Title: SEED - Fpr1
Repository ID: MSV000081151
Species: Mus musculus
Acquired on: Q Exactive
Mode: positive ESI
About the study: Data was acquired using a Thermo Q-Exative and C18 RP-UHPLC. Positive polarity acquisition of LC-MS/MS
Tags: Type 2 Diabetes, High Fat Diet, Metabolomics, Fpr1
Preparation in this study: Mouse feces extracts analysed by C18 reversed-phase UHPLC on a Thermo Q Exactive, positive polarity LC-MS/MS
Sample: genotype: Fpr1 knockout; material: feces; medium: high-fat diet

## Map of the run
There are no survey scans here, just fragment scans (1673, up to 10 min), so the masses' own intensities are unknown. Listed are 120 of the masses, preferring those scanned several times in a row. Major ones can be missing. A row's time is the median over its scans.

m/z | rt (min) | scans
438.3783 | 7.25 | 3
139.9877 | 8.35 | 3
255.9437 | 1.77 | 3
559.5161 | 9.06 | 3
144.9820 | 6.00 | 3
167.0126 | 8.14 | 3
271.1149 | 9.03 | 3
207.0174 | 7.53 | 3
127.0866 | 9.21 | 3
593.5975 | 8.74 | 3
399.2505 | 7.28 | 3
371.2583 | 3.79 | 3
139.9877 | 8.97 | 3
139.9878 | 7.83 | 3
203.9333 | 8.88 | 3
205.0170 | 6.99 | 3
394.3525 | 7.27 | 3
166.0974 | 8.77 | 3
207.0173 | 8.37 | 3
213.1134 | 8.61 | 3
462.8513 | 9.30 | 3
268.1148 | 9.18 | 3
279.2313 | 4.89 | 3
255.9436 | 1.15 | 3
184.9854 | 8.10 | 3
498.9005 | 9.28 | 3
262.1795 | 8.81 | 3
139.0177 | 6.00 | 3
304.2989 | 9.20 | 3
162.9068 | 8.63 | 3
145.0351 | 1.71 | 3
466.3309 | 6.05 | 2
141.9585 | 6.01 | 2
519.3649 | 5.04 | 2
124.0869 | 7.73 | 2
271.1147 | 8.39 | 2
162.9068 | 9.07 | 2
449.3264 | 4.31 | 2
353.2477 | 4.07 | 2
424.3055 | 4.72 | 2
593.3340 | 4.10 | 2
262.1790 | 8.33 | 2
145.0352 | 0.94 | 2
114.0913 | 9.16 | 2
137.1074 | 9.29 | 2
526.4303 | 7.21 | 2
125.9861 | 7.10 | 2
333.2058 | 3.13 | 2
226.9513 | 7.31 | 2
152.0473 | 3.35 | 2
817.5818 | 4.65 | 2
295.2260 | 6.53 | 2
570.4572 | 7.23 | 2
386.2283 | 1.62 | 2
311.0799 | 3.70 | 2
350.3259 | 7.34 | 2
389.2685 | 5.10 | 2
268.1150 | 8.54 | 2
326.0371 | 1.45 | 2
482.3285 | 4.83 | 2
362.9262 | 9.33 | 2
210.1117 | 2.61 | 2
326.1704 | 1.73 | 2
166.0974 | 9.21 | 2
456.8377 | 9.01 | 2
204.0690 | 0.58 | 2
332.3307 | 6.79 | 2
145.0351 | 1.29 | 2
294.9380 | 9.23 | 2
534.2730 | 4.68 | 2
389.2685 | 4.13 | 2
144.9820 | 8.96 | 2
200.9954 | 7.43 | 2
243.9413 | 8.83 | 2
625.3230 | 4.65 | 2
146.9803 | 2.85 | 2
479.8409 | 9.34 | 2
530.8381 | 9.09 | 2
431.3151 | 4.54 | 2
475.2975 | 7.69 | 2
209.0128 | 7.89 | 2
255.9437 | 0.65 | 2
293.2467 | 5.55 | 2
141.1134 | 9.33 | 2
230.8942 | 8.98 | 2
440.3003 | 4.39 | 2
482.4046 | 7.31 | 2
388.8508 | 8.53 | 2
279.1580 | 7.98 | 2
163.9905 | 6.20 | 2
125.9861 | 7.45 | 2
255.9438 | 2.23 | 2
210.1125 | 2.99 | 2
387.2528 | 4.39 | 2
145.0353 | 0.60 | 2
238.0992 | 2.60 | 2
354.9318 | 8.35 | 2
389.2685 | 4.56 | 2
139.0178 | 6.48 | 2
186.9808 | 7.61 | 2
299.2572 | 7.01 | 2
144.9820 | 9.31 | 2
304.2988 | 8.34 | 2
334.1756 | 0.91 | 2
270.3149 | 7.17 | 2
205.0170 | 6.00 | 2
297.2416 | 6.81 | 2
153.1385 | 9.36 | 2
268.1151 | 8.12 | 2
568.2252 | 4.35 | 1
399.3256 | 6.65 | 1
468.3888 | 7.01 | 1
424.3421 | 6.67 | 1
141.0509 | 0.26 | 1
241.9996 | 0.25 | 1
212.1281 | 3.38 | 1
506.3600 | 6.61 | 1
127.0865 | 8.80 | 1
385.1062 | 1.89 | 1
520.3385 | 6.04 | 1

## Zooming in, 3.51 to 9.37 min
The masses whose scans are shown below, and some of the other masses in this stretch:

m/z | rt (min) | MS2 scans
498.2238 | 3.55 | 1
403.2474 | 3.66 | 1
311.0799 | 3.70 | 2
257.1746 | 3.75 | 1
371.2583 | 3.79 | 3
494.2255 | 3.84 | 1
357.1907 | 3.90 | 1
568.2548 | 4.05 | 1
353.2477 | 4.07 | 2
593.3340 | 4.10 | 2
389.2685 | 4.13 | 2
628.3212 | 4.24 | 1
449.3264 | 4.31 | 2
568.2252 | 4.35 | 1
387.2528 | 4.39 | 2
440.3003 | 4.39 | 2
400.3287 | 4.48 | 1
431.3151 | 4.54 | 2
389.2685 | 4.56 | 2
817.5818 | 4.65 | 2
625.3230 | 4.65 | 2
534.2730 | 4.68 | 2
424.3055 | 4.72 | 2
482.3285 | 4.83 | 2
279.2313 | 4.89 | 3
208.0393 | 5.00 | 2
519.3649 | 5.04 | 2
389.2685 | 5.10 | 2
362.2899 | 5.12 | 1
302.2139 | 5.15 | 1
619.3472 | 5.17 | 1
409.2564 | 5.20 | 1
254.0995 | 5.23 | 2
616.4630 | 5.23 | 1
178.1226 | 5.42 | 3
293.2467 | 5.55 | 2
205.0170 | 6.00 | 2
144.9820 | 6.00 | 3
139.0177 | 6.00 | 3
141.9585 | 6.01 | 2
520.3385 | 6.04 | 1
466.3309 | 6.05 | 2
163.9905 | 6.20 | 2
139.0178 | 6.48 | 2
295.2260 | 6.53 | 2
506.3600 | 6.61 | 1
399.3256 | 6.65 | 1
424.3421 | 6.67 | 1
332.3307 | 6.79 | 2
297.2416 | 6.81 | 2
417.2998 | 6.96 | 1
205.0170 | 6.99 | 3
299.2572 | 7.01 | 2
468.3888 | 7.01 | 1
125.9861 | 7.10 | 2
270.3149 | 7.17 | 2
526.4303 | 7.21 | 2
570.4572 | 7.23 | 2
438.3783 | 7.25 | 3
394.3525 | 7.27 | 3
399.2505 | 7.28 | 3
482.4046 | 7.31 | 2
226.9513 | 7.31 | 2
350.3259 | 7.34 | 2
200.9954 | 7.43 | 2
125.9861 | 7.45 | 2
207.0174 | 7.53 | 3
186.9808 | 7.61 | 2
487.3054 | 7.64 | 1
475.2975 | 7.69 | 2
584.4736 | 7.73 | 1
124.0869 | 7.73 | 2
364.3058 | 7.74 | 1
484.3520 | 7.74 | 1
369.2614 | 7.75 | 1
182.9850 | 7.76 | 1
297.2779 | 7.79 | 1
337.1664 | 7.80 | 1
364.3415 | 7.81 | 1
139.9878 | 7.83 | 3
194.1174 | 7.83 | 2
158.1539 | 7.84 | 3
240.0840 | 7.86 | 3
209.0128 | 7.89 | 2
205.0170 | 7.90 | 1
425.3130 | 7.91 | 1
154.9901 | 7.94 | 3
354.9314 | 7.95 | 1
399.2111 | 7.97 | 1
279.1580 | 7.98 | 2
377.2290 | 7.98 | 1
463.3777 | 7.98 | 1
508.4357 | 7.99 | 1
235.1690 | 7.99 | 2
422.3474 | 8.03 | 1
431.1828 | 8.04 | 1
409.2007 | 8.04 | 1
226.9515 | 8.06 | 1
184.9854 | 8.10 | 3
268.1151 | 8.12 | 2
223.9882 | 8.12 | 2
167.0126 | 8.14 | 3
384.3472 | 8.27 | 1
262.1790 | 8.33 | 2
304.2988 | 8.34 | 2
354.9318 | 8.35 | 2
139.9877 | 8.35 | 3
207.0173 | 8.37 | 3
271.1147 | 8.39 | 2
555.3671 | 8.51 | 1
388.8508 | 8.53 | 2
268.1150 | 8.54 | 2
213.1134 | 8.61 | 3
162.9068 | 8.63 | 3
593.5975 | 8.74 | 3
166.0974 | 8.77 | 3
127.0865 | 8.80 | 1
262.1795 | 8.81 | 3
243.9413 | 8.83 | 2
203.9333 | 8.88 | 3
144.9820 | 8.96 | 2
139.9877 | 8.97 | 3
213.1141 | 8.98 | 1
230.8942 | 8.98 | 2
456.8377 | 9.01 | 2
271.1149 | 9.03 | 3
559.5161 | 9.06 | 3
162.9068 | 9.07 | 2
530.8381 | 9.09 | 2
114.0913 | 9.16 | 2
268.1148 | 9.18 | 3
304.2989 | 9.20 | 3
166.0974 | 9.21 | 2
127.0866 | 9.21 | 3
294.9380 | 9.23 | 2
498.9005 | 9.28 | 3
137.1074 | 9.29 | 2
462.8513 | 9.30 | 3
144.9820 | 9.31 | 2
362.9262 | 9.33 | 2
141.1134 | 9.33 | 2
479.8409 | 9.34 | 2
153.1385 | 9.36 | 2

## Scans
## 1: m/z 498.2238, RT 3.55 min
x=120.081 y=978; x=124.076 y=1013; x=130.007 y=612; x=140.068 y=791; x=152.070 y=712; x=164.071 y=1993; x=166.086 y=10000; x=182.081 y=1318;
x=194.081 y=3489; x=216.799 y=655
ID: Ion C26H32N3O7+, likely [M+H]+ of C26H31N3O7; structure open. Estimated probability 0.82. Likely class: Carboxylic acids and derivatives. This scan alone may not settle the call.
Peak formulas, by exact mass: 120.081 C8H10N+; 124.076 C7H10NO+; 152.070 C8H10NO2+; 164.071 C9H10NO2+; 166.086 C9H12NO2+; 182.081 C9H12NO3+; 194.081 C10H12NO3+

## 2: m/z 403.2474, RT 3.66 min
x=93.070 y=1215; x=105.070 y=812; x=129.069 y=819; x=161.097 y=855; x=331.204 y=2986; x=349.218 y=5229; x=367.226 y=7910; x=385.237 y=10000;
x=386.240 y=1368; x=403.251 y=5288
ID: Neutral losses: H2O to 385.237, 2 H2O to 367.226. By mass alone: 105.070 C8H9+, 93.070 C7H9+. Formula: undetermined. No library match.

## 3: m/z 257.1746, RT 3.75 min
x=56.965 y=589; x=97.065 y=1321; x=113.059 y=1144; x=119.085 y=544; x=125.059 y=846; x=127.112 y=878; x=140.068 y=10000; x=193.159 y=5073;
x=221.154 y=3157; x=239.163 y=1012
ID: Ion C14H25O4+, likely [M+H]+ of C14H24O4; structure open. Estimated probability 0.90.
Peak formulas, by exact mass: 97.065 C6H9O+; 113.059 C6H9O2+; 119.085 C9H11+; 125.059 C7H9O2+; 127.112 C8H15O+; 193.159 C13H21O+; 221.154 C14H21O2+; 239.163 C14H23O3+

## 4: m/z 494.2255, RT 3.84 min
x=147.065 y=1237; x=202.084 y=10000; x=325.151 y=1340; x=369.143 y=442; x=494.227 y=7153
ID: Ranked ion formulas (unconfirmed): C25H33N3NaO6+, score 0.17. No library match.

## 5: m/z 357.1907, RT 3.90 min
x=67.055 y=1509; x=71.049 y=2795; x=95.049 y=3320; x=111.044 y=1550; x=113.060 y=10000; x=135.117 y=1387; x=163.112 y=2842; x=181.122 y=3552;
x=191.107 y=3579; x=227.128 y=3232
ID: Ion C18H29O7+, likely [M+H]+ of C18H28O7; structure open. Estimated probability 0.81.
Peak formulas, by exact mass: 67.055 C5H7+; 71.049 C4H7O+; 95.049 C6H7O+; 111.044 C6H7O2+; 113.060 C6H9O2+; 135.117 C10H15+; 163.112 C11H15O+; 181.122 C11H17O2+; 191.107 C12H15O2+; 227.128 C12H19O4+

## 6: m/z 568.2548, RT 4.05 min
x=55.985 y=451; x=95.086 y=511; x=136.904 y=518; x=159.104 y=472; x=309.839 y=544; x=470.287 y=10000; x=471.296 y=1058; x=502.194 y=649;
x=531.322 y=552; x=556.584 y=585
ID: [M+Na]+ of C26H43NO9S; a weak lead is CC(CCC(=O)NCC(=O)O)C1CCC2C3C(O)CC4CC(OS(=O)(=O)O)CCC4(C)C3CC(O)C12C or something close to it. Estimated probability 0.51. Likely class: Steroids and steroid derivatives. Another ion of the same compound would help confirm this.
Peak formulas, by exact mass: 95.086 C7H11+; 470.287 C26H41NNaO5+; 471.296 C25H43O8+

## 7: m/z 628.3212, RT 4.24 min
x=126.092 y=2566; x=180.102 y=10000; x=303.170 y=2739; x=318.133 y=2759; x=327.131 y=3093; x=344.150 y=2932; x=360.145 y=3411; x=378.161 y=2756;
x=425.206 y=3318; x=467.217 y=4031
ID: By mass alone: 126.092 C7H12NO+. Formula: undetermined. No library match.

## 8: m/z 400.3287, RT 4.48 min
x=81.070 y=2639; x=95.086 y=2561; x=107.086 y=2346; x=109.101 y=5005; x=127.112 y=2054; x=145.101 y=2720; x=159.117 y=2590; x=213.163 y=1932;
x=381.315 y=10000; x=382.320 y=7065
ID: The ion is C27H43O2+. Estimated probability 0.98. Likely class: Steroids and steroid derivatives. What was isolated is the M+1 isotope of that ion.

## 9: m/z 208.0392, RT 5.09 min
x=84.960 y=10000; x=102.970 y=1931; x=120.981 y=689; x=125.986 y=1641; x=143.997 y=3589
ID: Probably not a sample metabolite as such: calcium adduct ion, CaC7H10N3O2+. Estimated probability 0.80.

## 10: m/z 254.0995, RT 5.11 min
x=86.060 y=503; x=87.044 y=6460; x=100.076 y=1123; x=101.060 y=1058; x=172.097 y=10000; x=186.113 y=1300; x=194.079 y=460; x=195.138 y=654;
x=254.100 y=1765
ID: Tentatively 2-[acetyl(2-acetyloxyethyl)amino]ethyl acetate, CC(=O)OCCN(CCOC(C)=O)C(C)=O (C10H17NO5, [M+Na]+). Estimated probability 0.64. Likely class: Carboxylic acids and derivatives.
Candidates for C10H17NO5 [M+Na]+, with the chance of each: 64% 2-[acetyl(2-acetyloxyethyl)amino]ethyl acetate, CC(=O)OCCN(CCOC(C)=O)C(C)=O; 36% not listed
Peak formulas, by exact mass: 86.060 C4H8NO+; 87.044 C4H7O2+; 100.076 C5H10NO+; 101.060 C5H9O2+; 172.097 C8H14NO3+; 186.113 C9H16NO3+; 194.079 C8H13NNaO3+; 254.100 precursor

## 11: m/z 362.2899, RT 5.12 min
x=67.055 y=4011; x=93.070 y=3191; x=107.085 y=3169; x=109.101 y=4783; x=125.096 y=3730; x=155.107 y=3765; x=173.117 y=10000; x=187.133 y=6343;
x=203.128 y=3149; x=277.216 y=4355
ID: Ion C19H40NO5+, likely [M+NH4]+ of C19H36O5; structure open. Estimated probability 0.96. Likely class: Fatty Acyls.
Peak formulas, by exact mass: 67.055 C5H7+; 93.070 C7H9+; 107.085 C8H11+; 109.101 C8H13+; 125.096 C8H13O+; 155.107 C9H15O2+; 173.117 C9H17O3+; 187.133 C10H19O3+; 203.128 C10H19O4+; 277.216 C18H29O2+

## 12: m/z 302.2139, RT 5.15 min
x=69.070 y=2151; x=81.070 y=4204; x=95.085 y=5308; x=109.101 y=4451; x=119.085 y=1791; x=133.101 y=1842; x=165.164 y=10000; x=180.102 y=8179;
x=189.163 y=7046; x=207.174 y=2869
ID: Best ion formula, uncertain: C16H32NO2S+. This scan alone may not settle the call. Estimated probability 0.78.
Peak formulas, by exact mass: 69.070 C5H9+; 81.070 C6H9+; 95.085 C7H11+; 109.101 C8H13+; 119.085 C9H11+; 133.101 C10H13+; 165.164 C12H21+; 189.163 C14H21+; 207.174 C14H23O+

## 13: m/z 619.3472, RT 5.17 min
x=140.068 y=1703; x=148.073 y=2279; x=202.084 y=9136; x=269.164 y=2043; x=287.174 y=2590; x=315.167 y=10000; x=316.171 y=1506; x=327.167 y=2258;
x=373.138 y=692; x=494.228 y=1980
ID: Likely Stercobilinogen, CCC1C(=O)NC(Cc2[nH]c(Cc3[nH]c(CC4NC(=O)C(C)C4CC)c(C)c3CCC(=O)O)c(CCC(=O)O)c2C)C1C (C33H48N4O6, [M+Na]+). Estimated probability 0.74.
Candidates for C33H48N4O6 [M+Na]+, with the chance of each: 74% Stercobilinogen, CCC1C(=O)NC(Cc2[nH]c(Cc3[nH]c(CC4NC(=O)C(C)C4CC)c(C)c3CCC(=O)O)c(CCC(=O)O)c2C)C1C; 26% not listed
Peak formulas, by exact mass: 140.068 C5H11NNaO2+; 148.073 C7H11NNaO+; 202.084 C10H13NNaO2+; 269.164 C17H21N2O+

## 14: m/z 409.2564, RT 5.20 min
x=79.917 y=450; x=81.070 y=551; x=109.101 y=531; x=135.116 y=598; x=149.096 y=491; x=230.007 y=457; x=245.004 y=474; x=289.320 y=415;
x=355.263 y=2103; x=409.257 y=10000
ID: Best ion formula, uncertain: C21H38NaO6+. Another ion of the same compound would help confirm this.

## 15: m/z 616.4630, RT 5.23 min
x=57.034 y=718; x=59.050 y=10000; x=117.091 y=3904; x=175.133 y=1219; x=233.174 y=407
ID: Likely PPG (10), CC(O)COC(C)COC(C)COC(C)COC(C)COC(C)COC(C)COC(C)COC(C)COC(C)CO (C30H62O11, [M+NH4]+). Estimated probability 0.81. Likely class: Organooxygen compounds.
Candidates for C30H62O11 [M+NH4]+, with the chance of each: 81% PPG (10), CC(O)COC(C)COC(C)COC(C)COC(C)COC(C)COC(C)COC(C)COC(C)COC(C)CO; 6% CC(O)COC(C)COC(C)COC(C)COC(C)COCC(C)OCC(C)OCC(C)OCC(C)OCC(C)O; 13% not listed
Peak formulas, by exact mass: 57.034 C3H5O+; 59.050 C3H7O+; 117.091 C6H13O2+; 175.133 C9H19O3+; 233.174 C12H25O4+

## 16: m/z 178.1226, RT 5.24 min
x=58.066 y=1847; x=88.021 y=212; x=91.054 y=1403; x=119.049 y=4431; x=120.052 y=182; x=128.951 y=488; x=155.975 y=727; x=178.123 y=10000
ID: The ion is C11H16NO+. This scan alone may not settle the call. Estimated probability 0.98.
Candidates for C11H16NO [M]+, with the chance of each: 25% (2-formylphenyl)methyl-trimethylazanium, C[N+](C)(C)Cc1ccccc1C=O; 15% trimethyl(phenacyl)azanium, C[N+](C)(C)CC(=O)c1ccccc1; 9% (3-formylphenyl)methyl-trimethylazanium, C[N+](C)(C)Cc1cccc(C=O)c1; 6% (4-formylphenyl)methyl-trimethylazanium, C[N+](C)(C)Cc1ccc(C=O)cc1; 45% not listed
Peak formulas, by exact mass: 58.066 C3H8N+; 91.054 C7H7+; 119.049 C8H7O+; 178.123 precursor

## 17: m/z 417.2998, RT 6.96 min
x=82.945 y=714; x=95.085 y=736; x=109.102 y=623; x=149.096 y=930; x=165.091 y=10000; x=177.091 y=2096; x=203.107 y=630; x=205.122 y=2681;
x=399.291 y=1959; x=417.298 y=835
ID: The ion is C26H41O4+. Estimated probability 1.00. Likely class: Prenol lipids.
Peak formulas, by exact mass: 95.085 C7H11+; 109.102 C8H13+; 149.096 C10H13O+; 165.091 C10H13O2+; 177.091 C11H13O2+; 203.107 C13H15O2+; 205.122 C13H17O2+; 399.291 C26H39O3+; 417.298 precursor

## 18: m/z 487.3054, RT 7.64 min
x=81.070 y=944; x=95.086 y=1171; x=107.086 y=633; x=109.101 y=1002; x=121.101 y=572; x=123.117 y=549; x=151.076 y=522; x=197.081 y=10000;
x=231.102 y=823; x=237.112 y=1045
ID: The ion is C29H43O6+. Estimated probability 1.00. Likely class: Prenol lipids.
Peak formulas, by exact mass: 81.070 C6H9+; 95.086 C7H11+; 107.086 C8H11+; 109.101 C8H13+; 121.101 C9H13+; 123.117 C9H15+; 151.076 C9H11O2+; 197.081 C10H13O4+; 231.102 C14H15O3+; 237.112 C13H17O4+

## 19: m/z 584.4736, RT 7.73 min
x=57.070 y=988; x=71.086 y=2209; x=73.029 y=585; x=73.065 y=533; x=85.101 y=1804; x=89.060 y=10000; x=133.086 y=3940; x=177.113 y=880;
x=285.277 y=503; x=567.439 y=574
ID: [M+NH4]+ of C30H62O9; a weak lead is CCCCCCCCCCCCCCOCCOCCOCCOCCOCCOCCOCCOCCO or something close to it. Estimated probability 0.59. Likely class: Organooxygen compounds.
Peak formulas, by exact mass: 57.070 C4H9+; 71.086 C5H11+; 73.029 C3H5O2+; 73.065 C4H9O+; 85.101 C6H13+; 89.060 C4H9O2+; 133.086 C6H13O3+; 177.113 C8H17O4+; 285.277 C18H37O2+

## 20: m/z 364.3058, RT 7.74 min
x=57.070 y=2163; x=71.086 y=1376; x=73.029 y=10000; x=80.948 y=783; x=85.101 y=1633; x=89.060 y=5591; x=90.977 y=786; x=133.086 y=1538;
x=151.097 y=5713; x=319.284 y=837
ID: [M+NH4]+ of C19H38O5; probably 2-[2-(2-dodecoxyethoxy)ethoxy]ethyl formate, CCCCCCCCCCCCOCCOCCOCCOC=O or a near isomer. Estimated probability 0.72. Likely class: Carboxylic acids and derivatives.
Peak formulas, by exact mass: 57.070 C4H9+; 71.086 C5H11+; 73.029 C3H5O2+; 85.101 C6H13+; 151.097 C6H15O4+; 319.284 C18H39O4+

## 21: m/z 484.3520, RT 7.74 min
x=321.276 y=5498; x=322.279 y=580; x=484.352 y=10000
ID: Best ion formula, uncertain: C25H52NNaO4P+. This scan alone may not settle the call.

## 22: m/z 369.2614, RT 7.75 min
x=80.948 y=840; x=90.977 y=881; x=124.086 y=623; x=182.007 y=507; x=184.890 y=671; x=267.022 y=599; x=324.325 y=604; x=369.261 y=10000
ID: Appears at about the same time as scan 20, and the two masses fit one molecule, C19H38O5, as [M+NH4]+ there and [M+Na]+ here. The ion is then C19H38NaO5+.

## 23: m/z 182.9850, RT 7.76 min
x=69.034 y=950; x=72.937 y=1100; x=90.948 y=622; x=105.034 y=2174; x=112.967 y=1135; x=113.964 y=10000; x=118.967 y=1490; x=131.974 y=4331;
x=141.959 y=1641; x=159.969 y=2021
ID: Likely inorganic or metal-containing ion. Estimated probability 0.80.

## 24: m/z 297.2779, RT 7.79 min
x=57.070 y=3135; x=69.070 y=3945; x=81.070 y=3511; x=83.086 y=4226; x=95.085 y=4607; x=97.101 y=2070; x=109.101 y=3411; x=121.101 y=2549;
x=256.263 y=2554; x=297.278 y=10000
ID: Tentatively the lipid FA 18:1 methyl ester (C19H36O2, [M+H]+). Estimated probability 0.61.
Peak formulas, by exact mass: 57.070 C4H9+; 69.070 C5H9+; 81.070 C6H9+; 83.086 C6H11+; 95.085 C7H11+; 97.101 C7H13+; 109.101 C8H13+; 121.101 C9H13+; 297.278 precursor

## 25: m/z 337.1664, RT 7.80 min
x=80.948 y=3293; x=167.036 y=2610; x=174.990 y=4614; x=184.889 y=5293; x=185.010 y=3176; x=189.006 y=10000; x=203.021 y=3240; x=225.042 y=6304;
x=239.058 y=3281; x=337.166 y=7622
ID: Likely metal adduct ion. Estimated probability 0.88.

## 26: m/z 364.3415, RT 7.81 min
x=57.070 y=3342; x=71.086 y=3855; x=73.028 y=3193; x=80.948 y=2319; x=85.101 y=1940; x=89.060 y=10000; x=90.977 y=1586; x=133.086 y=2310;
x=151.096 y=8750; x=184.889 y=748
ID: [M+NH4]+ of C20H42O4; a weak lead is 2-[2-(2-tetradecoxyethoxy)ethoxy]ethanol, CCCCCCCCCCCCCCOCCOCCOCCO or something close to it. Estimated probability 0.70. Likely class: Organooxygen compounds.
Peak formulas, by exact mass: 57.070 C4H9+; 71.086 C5H11+; 73.028 C3H5O2+; 85.101 C6H13+; 151.096 C6H15O4+

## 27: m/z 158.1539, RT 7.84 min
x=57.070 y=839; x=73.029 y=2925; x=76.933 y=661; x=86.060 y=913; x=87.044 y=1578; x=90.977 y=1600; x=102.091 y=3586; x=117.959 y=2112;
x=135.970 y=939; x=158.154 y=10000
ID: Best ion formula, uncertain: C9H20NO+.

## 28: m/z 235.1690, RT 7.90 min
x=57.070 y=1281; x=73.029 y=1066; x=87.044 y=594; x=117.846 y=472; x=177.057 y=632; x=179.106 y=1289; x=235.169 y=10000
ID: [M+H]+ of C15H22O2; a weak lead is 3,5-Ditert-butyl-4-hydroxybenzaldehyde, CC(C)(C)c1cc(C=O)cc(C(C)(C)C)c1O or something close to it. Estimated probability 0.66.
Candidates for C15H22O2 [M+H]+, with the chance of each: 48% 3,5-Ditert-butyl-4-hydroxybenzaldehyde, CC(C)(C)c1cc(C=O)cc(C(C)(C)C)c1O; 9% 3,5-Di-tert-butylsalicylaldehyde, CC(C)(C)c1cc(C=O)c(O)c(C(C)(C)C)c1; 43% not listed
Peak formulas, by exact mass: 57.070 C4H9+; 73.029 C3H5O2+; 87.044 C4H7O2+; 179.106 C11H15O2+; 235.169 precursor

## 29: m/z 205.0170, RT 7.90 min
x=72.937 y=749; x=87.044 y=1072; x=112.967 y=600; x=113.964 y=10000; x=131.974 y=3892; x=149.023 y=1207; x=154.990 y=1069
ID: Likely inorganic or metal-containing ion. Estimated probability 0.80.

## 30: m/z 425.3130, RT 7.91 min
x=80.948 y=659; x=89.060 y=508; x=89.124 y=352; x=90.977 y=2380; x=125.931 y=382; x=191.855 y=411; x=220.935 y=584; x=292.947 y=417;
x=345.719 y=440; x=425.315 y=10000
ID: The ion is C25H42N2NaO2+. Another ion of the same compound would help confirm this.

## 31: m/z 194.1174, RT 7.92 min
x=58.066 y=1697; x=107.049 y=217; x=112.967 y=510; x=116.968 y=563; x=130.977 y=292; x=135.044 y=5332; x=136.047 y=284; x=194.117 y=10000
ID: Tentatively (4-carboxyphenyl)methyl-trimethylazanium, C[N+](C)(C)Cc1ccc(C(=O)O)cc1 (C11H16NO2, [M]+). Estimated probability 0.57.
Candidates for C11H16NO2 [M]+, with the chance of each: 57% (4-carboxyphenyl)methyl-trimethylazanium, C[N+](C)(C)Cc1ccc(C(=O)O)cc1; 6% (3-carboxyphenyl)methyl-trimethylazanium, C[N+](C)(C)Cc1cccc(C(=O)O)c1; 37% not listed
Peak formulas, by exact mass: 58.066 C3H8N+; 107.049 C7H7O+; 135.044 C8H7O2+; 194.117 precursor

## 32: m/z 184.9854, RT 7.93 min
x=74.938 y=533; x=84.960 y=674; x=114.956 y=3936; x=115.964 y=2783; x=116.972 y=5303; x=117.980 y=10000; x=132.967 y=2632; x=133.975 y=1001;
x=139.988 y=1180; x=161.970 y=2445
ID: Likely inorganic or metal-containing ion. Estimated probability 0.80.

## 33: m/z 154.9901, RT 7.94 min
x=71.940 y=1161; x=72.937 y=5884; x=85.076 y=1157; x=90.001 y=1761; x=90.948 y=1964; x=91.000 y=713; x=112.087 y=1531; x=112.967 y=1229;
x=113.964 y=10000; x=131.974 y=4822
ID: Likely inorganic or metal-containing ion. Estimated probability 0.80.

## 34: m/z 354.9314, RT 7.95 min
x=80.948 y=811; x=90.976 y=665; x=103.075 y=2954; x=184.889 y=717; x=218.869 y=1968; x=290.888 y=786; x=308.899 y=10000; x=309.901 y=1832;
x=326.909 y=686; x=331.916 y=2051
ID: Likely inorganic or metal-containing ion. Estimated probability 0.80.

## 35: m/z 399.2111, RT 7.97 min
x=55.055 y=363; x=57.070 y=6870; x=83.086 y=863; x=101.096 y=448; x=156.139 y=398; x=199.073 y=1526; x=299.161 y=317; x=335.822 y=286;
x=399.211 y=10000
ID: By mass alone: 156.139 C9H18NO+, 101.096 C6H13O+, 83.086 C6H11+, 57.070 C4H9+, 55.055 C4H7+. Formula: undetermined. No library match.

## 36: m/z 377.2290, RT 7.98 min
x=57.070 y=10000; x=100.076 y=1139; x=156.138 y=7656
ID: By mass alone: 156.138 C9H18NO+, 100.076 C5H10NO+, 57.070 C4H9+. Formula: undetermined. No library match.

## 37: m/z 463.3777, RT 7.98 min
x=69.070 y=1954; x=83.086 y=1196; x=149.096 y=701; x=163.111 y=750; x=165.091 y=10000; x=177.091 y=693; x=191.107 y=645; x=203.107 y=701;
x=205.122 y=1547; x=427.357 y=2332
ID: The ion is C29H51O4+. Estimated probability 1.00. Likely class: Prenol lipids.
Peak formulas, by exact mass: 69.070 C5H9+; 83.086 C6H11+; 149.096 C10H13O+; 163.111 C11H15O+; 165.091 C10H13O2+; 177.091 C11H13O2+; 191.107 C12H15O2+; 203.107 C13H15O2+; 205.122 C13H17O2+; 427.357 C29H47O2+

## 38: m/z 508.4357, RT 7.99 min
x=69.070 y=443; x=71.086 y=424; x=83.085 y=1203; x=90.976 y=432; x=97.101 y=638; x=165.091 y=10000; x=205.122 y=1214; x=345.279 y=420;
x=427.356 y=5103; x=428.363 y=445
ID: Best ion formula, uncertain: C31H58NO4+. Estimated probability 0.62.
Peak formulas, by exact mass: 69.070 C5H9+; 71.086 C5H11+; 83.085 C6H11+; 97.101 C7H13+; 165.091 C10H13O2+; 205.122 C13H17O2+; 427.356 C29H47O2+

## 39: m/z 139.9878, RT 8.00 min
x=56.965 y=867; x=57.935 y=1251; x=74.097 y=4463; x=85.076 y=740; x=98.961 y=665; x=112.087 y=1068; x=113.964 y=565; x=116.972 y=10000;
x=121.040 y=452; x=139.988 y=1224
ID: Likely inorganic or metal-containing ion. This scan alone may not settle the call. Estimated probability 0.78.

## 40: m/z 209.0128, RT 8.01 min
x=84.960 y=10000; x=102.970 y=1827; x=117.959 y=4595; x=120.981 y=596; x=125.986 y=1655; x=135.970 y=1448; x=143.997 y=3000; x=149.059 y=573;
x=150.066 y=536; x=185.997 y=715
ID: Likely inorganic or metal-containing ion. Estimated probability 0.80.

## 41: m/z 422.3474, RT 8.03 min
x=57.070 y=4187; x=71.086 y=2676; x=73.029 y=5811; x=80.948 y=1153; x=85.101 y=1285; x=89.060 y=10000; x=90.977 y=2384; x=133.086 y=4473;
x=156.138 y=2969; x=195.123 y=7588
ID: The ion is C22H48NO6+. Estimated probability 0.96. Likely class: Carboxylic acids and derivatives.
Peak formulas, by exact mass: 57.070 C4H9+; 71.086 C5H11+; 73.029 C3H5O2+; 85.101 C6H13+; 156.138 C9H18NO+; 195.123 C8H19O5+

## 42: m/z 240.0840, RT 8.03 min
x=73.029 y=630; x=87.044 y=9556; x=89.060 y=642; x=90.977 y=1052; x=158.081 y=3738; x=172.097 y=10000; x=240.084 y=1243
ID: Ion C9H15NNaO5+, likely [M+Na]+ of C9H15NO5; structure open. Another ion of the same compound would help confirm this. Estimated probability 0.77.
Peak formulas, by exact mass: 73.029 C3H5O2+; 87.044 C4H7O2+; 89.060 C4H9O2+; 158.081 C7H12NO3+; 172.097 C8H14NO3+; 240.084 precursor

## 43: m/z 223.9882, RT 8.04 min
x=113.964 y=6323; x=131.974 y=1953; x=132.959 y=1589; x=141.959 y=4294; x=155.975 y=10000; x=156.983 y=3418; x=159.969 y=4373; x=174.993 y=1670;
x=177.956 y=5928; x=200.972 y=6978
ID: Likely inorganic or metal-containing ion. Estimated probability 0.80.

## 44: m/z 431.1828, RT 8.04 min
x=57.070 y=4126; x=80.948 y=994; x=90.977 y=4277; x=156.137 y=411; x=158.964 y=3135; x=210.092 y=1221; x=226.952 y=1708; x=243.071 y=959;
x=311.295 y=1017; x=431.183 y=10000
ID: Best ion formula, uncertain: C18H36N2NaO2S3+. Another ion of the same compound would help confirm this.

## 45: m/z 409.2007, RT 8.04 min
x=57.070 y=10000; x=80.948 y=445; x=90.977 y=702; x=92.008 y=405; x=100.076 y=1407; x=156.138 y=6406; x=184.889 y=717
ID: Tentatively S-(dibutylcarbamoyldisulfanyl) N,N-dibutylcarbamothioate, CCCCN(CCCC)C(=O)SSSC(=O)N(CCCC)CCCC (C18H36N2O2S3, [M+H]+). Estimated probability 0.65.
Candidates for C18H36N2O2S3 [M+H]+, with the chance of each: 65% S-(dibutylcarbamoyldisulfanyl) N,N-dibutylcarbamothioate, CCCCN(CCCC)C(=O)SSSC(=O)N(CCCC)CCCC; 35% not listed
Peak formulas, by exact mass: 57.070 C4H9+; 100.076 C5H10NO+; 156.138 C9H18NO+

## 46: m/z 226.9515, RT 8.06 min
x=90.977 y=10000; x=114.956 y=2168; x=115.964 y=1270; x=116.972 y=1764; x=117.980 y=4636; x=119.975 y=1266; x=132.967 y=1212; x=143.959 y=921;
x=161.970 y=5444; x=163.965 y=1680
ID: Likely salt cluster ion. Estimated probability 0.80.

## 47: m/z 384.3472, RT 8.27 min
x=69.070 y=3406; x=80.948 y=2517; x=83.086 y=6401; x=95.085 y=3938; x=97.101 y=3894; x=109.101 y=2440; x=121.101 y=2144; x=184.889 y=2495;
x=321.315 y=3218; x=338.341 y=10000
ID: Ion C23H46NO3+, likely [M+H]+ of C23H45NO3; structure open. Estimated probability 0.92.
Candidates for C23H45NO3 [M+H]+, with the chance of each: 9% 23-amino-23-oxotricosanoic acid, NC(=O)CCCCCCCCCCCCCCCCCCCCCC(=O)O; 5% 2-amino-8-oxotricosanoic acid, CCCCCCCCCCCCCCCC(=O)CCCCCC(N)C(=O)O; 86% not listed
Peak formulas, by exact mass: 69.070 C5H9+; 83.086 C6H11+; 95.085 C7H11+; 97.101 C7H13+; 109.101 C8H13+; 121.101 C9H13+; 321.315 C22H41O+; 338.341 C22H44NO+

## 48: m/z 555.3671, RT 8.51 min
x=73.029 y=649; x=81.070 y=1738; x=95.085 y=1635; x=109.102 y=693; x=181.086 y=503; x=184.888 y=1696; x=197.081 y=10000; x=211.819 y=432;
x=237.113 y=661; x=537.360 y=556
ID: Best ion formula, uncertain: C34H51O6+. Estimated probability 0.66.
Peak formulas, by exact mass: 73.029 C3H5O2+; 81.070 C6H9+; 95.085 C7H11+; 109.102 C8H13+; 181.086 C10H13O3+; 197.081 C10H13O4+; 237.113 C13H17O4+

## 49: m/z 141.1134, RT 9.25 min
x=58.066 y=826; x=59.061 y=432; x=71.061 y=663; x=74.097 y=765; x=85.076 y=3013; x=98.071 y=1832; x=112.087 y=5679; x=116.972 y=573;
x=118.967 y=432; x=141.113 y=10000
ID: Ion C6H13N4+, likely [M+H]+ of C6H12N4; structure open. Estimated probability 0.71. Likely class: Diazinanes.
Peak formulas, by exact mass: 58.066 C3H8N+; 59.061 C2H7N2+; 71.061 C3H7N2+; 74.097 C4H12N+; 85.076 C4H9N2+; 98.071 C4H8N3+; 112.087 C5H10N3+; 141.113 precursor

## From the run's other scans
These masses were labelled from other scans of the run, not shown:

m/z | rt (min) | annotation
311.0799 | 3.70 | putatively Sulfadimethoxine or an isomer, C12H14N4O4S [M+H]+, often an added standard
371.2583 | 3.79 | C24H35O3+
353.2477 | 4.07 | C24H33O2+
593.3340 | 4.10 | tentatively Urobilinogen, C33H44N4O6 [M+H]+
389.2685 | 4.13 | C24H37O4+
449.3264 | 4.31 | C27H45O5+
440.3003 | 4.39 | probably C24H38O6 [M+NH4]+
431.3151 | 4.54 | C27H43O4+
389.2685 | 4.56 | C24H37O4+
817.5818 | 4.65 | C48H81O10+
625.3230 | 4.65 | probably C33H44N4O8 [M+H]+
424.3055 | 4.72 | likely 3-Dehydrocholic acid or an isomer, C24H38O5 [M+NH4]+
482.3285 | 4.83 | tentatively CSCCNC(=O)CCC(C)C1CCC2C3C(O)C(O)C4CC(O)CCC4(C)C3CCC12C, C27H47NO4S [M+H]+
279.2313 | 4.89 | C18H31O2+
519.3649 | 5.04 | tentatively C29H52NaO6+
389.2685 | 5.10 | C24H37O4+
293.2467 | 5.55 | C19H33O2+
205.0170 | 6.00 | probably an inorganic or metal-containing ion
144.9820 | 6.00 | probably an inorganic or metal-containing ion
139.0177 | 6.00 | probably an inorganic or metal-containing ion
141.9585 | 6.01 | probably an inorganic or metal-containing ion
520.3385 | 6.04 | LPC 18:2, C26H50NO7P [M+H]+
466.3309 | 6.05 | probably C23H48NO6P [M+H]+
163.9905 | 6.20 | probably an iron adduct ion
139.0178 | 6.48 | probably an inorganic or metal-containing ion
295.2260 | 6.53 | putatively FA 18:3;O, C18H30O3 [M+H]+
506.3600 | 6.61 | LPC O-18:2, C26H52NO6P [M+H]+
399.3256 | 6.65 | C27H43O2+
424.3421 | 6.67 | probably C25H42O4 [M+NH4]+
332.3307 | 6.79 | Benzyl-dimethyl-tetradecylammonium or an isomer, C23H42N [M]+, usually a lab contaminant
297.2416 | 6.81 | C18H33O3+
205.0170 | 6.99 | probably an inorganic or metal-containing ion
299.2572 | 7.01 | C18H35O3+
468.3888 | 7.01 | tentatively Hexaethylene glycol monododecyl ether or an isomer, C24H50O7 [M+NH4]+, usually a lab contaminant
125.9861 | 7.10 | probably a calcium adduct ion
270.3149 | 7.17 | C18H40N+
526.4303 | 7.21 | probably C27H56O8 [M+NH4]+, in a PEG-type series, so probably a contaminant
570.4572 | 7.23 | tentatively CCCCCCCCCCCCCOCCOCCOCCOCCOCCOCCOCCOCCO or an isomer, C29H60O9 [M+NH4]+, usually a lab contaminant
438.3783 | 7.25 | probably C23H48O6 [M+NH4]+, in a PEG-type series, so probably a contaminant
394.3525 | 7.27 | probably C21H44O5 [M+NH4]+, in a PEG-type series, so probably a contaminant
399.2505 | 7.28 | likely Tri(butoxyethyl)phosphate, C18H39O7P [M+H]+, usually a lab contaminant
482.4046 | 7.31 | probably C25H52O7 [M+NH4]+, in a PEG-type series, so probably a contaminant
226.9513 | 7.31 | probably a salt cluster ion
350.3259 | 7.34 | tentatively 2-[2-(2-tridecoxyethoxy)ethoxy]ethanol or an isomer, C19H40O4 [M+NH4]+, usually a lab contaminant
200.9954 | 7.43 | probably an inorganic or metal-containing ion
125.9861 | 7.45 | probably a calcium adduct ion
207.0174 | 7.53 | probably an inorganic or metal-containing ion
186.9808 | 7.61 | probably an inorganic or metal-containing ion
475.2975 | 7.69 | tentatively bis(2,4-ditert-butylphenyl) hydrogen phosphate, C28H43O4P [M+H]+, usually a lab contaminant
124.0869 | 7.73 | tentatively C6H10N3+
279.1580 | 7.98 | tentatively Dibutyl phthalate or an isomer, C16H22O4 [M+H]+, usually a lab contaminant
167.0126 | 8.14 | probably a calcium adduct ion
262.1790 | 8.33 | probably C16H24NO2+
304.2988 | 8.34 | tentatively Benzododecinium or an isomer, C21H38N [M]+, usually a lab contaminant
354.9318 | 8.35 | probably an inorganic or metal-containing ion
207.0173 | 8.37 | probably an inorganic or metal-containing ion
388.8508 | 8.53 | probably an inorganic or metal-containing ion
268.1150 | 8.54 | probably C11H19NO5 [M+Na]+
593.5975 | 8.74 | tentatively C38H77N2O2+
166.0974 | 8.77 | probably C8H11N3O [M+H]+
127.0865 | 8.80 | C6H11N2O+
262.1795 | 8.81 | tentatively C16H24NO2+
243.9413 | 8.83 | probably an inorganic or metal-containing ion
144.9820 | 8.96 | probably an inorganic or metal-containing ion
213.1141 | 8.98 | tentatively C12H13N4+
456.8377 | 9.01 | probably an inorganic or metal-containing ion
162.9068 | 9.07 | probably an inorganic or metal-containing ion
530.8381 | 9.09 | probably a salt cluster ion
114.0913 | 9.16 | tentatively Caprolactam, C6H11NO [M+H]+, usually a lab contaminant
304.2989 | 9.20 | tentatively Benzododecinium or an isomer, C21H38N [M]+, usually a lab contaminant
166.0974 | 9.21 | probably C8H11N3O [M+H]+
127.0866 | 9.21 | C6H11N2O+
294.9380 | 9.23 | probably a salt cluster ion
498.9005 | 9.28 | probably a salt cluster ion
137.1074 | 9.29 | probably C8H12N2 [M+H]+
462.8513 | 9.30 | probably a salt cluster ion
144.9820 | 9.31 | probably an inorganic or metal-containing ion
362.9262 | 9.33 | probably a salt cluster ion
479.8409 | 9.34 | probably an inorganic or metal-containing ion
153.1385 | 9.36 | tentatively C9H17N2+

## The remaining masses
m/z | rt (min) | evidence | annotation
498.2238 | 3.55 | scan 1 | probably C26H31N3O7 [M+H]+
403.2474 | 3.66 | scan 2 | unknown
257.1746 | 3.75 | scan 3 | probably C14H24O4 [M+H]+
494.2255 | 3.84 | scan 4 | unknown
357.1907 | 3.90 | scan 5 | probably C18H28O7 [M+H]+
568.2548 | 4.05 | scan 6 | tentatively CC(CCC(=O)NCC(=O)O)C1CCC2C3C(O)CC4CC(OS(=O)(=O)O)CCC4(C)C3CC(O)C12C or an isomer, C26H43NO9S [M+Na]+
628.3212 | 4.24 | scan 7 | unknown
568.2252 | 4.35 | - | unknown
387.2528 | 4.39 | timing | probably [M+H-2H2O]+ of the molecule that gives 440.3003 (C24H38O6)
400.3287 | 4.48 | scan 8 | perhaps an isotope peak of C27H43O2+
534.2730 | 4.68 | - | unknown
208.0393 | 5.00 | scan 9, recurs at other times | probably a calcium adduct ion (perhaps background, or a peak's tail)
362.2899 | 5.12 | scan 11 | probably C19H36O5 [M+NH4]+
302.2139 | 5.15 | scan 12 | tentatively C16H32NO2S+
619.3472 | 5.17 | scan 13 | likely Stercobilinogen, C33H48N4O6 [M+Na]+
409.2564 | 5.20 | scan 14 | tentatively C21H38NaO6+
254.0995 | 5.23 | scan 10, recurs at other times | tentatively 2-[acetyl(2-acetyloxyethyl)amino]ethyl acetate, C10H17NO5 [M+Na]+, usually a lab contaminant (perhaps background, or a peak's tail)
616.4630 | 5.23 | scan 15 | likely PPG (10), C30H62O11 [M+NH4]+, usually a lab contaminant
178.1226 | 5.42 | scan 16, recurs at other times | probably C11H16NO+ (perhaps background, or a peak's tail)
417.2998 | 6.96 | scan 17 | C26H41O4+
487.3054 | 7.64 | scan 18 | C29H43O6+
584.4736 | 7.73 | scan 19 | tentatively CCCCCCCCCCCCCCOCCOCCOCCOCCOCCOCCOCCOCCO or an isomer, C30H62O9 [M+NH4]+, usually a lab contaminant
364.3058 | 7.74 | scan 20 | likely 2-[2-(2-dodecoxyethoxy)ethoxy]ethyl formate or an isomer, C19H38O5 [M+NH4]+, usually a lab contaminant
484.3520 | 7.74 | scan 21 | tentatively C25H52NNaO4P+
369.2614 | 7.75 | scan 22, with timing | probably [M+Na]+ of the molecule that gives 364.3058 (likely 2-[2-(2-dodecoxyethoxy)ethoxy]ethyl formate or an isomer), usually a lab contaminant
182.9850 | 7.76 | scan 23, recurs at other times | probably an inorganic or metal-containing ion (perhaps background, or a peak's tail)
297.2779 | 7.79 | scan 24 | tentatively FA 18:1 methyl ester, C19H36O2 [M+H]+
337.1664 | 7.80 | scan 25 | probably a metal adduct ion
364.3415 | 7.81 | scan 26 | tentatively 2-[2-(2-tetradecoxyethoxy)ethoxy]ethanol or an isomer, C20H42O4 [M+NH4]+, usually a lab contaminant
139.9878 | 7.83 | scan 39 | probably an inorganic or metal-containing ion
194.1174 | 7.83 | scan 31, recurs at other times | tentatively (4-carboxyphenyl)methyl-trimethylazanium, C11H16NO2 [M]+, usually a lab contaminant (perhaps background, or a peak's tail)
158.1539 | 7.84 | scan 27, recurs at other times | tentatively C9H20NO+ (perhaps background, or a peak's tail)
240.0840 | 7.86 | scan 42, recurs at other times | probably C9H15NO5 [M+Na]+ (perhaps background, or a peak's tail)
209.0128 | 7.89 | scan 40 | probably an inorganic or metal-containing ion
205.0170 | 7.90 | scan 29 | probably an inorganic or metal-containing ion
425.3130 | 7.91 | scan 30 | probably C25H42N2NaO2+
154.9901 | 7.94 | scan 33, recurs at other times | probably an inorganic or metal-containing ion (perhaps background, or a peak's tail)
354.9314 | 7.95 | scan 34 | probably an inorganic or metal-containing ion
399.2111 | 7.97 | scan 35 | unknown
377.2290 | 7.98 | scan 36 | unknown
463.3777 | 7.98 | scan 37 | C29H51O4+
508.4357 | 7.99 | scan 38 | tentatively C31H58NO4+
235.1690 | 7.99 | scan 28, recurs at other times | tentatively 3,5-Ditert-butyl-4-hydroxybenzaldehyde or an isomer, C15H22O2 [M+H]+, usually a lab contaminant (perhaps background, or a peak's tail)
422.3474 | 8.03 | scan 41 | C22H48NO6+
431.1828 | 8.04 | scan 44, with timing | probably [M+Na]+ of the molecule that gives 409.2007 (C18H36N2O2S3), usually a lab contaminant
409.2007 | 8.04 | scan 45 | tentatively S-(dibutylcarbamoyldisulfanyl) N,N-dibutylcarbamothioate, C18H36N2O2S3 [M+H]+, usually a lab contaminant
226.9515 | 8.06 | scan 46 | probably a salt cluster ion
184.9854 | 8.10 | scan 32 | probably an inorganic or metal-containing ion
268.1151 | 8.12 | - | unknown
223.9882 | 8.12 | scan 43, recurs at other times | probably an inorganic or metal-containing ion (perhaps background, or a peak's tail)
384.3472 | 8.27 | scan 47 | probably C23H45NO3 [M+H]+
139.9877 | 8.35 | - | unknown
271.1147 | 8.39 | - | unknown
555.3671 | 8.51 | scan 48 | tentatively C34H51O6+
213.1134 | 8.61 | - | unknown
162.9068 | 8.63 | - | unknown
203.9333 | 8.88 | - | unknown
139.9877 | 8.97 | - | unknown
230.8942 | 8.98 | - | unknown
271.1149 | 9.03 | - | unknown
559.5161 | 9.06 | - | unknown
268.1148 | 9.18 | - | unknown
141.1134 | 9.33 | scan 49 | probably C6H12N4 [M+H]+

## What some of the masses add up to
- At 4.39 min, 2 masses probably come from one molecule, C24H38O6: 440.3003 [M+NH4]+ and 387.2528 [M+H-2H2O]+.
- At 7.74 min, 2 masses probably come from one molecule, likely 2-[2-(2-dodecoxyethoxy)ethoxy]ethyl formate or an isomer (C19H38O5), usually a lab contaminant: 364.3058 [M+NH4]+ and 369.2614 [M+Na]+.
- At 8.04 min, 2 masses probably come from one molecule, tentatively S-(dibutylcarbamoyldisulfanyl) N,N-dibutylcarbamothioate (C18H36N2O2S3), usually a lab contaminant: 409.2007 [M+H]+ and 431.1828 [M+Na]+.